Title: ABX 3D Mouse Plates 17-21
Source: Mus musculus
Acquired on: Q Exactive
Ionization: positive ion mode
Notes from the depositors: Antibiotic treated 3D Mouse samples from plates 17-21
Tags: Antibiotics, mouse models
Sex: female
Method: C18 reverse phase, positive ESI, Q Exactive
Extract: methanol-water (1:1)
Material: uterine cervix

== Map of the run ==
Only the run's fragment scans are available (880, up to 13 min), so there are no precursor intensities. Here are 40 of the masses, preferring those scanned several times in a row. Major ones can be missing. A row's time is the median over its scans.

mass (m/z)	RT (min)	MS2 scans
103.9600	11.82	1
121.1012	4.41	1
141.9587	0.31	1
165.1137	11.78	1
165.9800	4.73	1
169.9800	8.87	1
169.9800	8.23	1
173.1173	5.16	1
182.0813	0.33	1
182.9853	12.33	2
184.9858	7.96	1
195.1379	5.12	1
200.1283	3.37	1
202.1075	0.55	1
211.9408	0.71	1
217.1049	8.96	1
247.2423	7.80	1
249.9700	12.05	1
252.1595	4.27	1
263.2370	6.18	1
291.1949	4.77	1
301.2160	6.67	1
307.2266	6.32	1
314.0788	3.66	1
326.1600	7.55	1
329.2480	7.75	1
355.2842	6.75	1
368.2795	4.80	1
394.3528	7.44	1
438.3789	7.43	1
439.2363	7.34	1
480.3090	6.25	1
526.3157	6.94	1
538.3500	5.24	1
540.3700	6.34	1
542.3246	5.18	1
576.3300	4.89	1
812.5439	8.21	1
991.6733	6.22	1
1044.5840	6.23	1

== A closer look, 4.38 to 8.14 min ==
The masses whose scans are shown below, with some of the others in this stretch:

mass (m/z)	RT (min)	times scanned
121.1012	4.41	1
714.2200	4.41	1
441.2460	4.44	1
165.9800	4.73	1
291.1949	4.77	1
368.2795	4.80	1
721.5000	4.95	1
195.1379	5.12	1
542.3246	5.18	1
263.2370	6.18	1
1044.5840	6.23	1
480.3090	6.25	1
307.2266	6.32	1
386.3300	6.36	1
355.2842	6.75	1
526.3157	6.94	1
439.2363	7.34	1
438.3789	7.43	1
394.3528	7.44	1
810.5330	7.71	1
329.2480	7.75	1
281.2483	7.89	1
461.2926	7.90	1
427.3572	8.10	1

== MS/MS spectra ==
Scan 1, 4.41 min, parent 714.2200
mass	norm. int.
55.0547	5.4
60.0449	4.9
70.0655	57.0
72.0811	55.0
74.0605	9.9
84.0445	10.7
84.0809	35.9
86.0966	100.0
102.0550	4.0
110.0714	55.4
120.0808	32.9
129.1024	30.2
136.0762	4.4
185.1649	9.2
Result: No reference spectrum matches. Formula candidates: C26H40N3O20+, score 0.25. Fragments with one fitting formula: 129.1024 C6H13N2O+, 120.0808 C8H10N+, 110.0714 C5H8N3+, 86.0966 C5H12N+, 84.0809 C5H10N+, 84.0445 C4H6NO+, 74.0605 C3H8NO+, 72.0811 C4H10N+, 70.0655 C4H8N+, 55.0547 C4H7+. Commonly read as 120.0808 (phenylalanine immonium), 110.0714 (histidine immonium), 86.0966 (leucine or isoleucine immonium), though other structures fit.

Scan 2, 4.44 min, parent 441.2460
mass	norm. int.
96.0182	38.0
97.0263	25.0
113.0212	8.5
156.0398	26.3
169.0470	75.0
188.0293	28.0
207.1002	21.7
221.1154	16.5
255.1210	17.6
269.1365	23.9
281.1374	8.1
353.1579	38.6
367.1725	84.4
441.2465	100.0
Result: Tentative composition C21H38NaO8+. A better scan would help confirm this.
Annotated peaks:
  97.0263 = C3H6NaO2+
  113.0212 = C3H6NaO3+
  169.0470 = C6H10NaO4+
  207.1002 = C10H16NaO3+
  221.1154 = C11H18NaO3+
  255.1210 = C11H20NaO5+
  269.1365 = C12H22NaO5+
  281.1374 = C13H22NaO5+
  353.1579 = C16H26NaO7+
  367.1725 = C17H28NaO7+
  441.2465 = C21H38NaO8+ (precursor)

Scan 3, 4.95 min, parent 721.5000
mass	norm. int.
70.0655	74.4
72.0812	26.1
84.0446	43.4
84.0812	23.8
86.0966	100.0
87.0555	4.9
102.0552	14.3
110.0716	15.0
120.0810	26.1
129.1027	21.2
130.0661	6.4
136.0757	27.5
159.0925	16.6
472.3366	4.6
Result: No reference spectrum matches. Formula: undetermined. Fragments with one fitting formula: 136.0757 C8H10NO+, 129.1027 C6H13N2O+, 120.0810 C8H10N+, 110.0716 C5H8N3+, 102.0552 C4H8NO2+, 86.0966 C5H12N+, 84.0812 C5H10N+, 84.0446 C4H6NO+, 72.0812 C4H10N+, 70.0655 C4H8N+. Commonly read as 136.0757 (tyrosine immonium), 120.0810 (phenylalanine immonium), 86.0966 (leucine or isoleucine immonium), though other structures fit.

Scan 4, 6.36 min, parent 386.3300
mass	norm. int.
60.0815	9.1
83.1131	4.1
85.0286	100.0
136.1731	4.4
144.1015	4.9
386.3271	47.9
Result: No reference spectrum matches. Formula: undetermined. Fragments with one fitting formula: 85.0286 C4H5O2+, 60.0815 C3H10N+. Commonly read as 85.0286 (the acylcarnitine marker), though other structures fit.

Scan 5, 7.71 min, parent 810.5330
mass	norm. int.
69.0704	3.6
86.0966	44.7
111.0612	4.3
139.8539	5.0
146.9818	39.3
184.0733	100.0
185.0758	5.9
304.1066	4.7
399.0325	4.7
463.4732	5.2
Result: C44H77NO10P+; most likely C44H76NO10P as [M+H]+. No structure assigned. Likely class: Glycerophospholipids.
Annotated peaks:
  86.0966 = C5H12N+
  184.0733 = C5H15NO4P+
Possible structures (probability):
  CCCCCCCCCCCCCCCC(=O)OCC(COP(=O)([O-])OCC[N+](C)(C)C)OC(=O)CCCC=CCC1C=CC(=O)C1=CC1OC1CCCCC as [M+H]+: 0.04
  CCCCCC=CC=CC(=O)CCCCCCCC(=O)OC(COC(=O)CCCCCCCCc1oc(CCC)c(C)c1C)COP(=O)(O)OCC[N+](C)(C)C as [M+H]+: 0.03
  CCC=CCC(O)C=CC=CCCCCCCCC(=O)OC(COC(=O)CCCCCCCCc1oc(CCC)c(C)c1C)COP(=O)(O)OCC[N+](C)(C)C as [M+H]+: 0.03
  CCC=CCC(O)C=CC=CCCCCCCCC(=O)OCC(COP(=O)(O)OCC[N+](C)(C)C)OC(=O)CCCCCCCCc1oc(CCC)c(C)c1C as [M+H]+: 0.03
  other: 0.87

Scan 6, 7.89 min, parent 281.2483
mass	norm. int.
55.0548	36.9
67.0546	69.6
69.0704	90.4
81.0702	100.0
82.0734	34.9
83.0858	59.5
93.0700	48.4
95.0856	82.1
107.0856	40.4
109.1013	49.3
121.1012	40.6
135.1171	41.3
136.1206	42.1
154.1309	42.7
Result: Tentative composition C18H33O2+. This ion alone may not settle the call.
Annotated peaks:
  55.0548 = C4H7+
  67.0546 = C5H7+
  69.0704 = C5H9+
  81.0702 = C6H9+
  83.0858 = C6H11+
  93.0700 = C7H9+
  95.0856 = C7H11+
  107.0856 = C8H11+
  109.1013 = C8H13+
  121.1012 = C9H13+
  135.1171 = C10H15+

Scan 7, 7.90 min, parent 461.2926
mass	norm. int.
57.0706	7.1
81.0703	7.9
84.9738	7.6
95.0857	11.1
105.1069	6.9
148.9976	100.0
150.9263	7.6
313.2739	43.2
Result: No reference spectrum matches. Formula: undetermined. Fragments with one fitting formula: 95.0857 C7H11+, 81.0703 C6H9+, 57.0706 C4H9+.

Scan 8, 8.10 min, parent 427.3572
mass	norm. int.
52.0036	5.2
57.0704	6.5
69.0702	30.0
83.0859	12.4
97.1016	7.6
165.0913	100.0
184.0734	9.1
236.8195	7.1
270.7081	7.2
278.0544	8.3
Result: C29H47O2+; most likely C29H46O2 as [M+H]+. No structure assigned.
Annotated peaks:
  57.0704 = C4H9+
  69.0702 = C5H9+
  83.0859 = C6H11+
  97.1016 = C7H13+
  165.0913 = C10H13O2+
Possible structures for C29H46O2 [M+H]+ (probability):
  CC(C)=CCCC(C)=CCCC(C)CCCC1(C)CCc2c(C)c(O)c(C)c(C)c2O1: 0.41
  CC(C)=CCCC(C)=CCCC(C)=CCCC(C)CCc1c(C)c(O)c(C)c(C)c1O: 0.06
  other: 0.53

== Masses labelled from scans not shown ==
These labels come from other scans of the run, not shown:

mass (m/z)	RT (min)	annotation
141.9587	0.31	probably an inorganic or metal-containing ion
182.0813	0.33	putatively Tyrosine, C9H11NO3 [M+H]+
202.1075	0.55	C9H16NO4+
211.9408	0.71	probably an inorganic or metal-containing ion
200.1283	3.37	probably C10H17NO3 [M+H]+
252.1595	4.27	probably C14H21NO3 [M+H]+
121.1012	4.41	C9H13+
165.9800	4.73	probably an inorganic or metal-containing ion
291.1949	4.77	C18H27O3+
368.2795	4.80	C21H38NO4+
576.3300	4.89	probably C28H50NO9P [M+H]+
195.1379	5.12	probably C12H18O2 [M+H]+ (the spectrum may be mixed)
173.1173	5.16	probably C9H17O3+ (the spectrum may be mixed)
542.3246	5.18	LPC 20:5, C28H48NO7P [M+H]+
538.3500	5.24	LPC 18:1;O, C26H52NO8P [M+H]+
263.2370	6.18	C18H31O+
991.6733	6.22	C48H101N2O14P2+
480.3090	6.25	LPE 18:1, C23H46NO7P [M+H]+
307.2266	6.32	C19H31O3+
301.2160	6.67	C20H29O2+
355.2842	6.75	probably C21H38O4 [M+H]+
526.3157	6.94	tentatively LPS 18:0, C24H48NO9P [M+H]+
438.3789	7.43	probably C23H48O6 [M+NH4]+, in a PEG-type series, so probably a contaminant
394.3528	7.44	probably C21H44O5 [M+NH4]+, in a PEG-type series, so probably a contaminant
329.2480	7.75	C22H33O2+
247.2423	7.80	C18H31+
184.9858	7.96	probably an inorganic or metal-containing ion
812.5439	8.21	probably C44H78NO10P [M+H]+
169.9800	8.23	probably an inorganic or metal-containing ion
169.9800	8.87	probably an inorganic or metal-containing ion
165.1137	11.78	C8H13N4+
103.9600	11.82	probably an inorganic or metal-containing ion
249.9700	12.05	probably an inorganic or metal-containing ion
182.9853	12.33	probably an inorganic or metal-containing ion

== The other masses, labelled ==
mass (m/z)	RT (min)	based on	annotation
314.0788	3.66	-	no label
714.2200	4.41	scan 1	no label
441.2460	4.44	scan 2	tentatively C21H38NaO8+
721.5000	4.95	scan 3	no label
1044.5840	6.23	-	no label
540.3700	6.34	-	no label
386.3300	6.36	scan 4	no label
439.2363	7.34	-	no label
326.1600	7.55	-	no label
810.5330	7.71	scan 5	probably C44H76NO10P [M+H]+
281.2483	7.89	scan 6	tentatively C18H33O2+
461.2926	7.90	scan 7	no label
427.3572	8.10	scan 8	probably C29H46O2 [M+H]+
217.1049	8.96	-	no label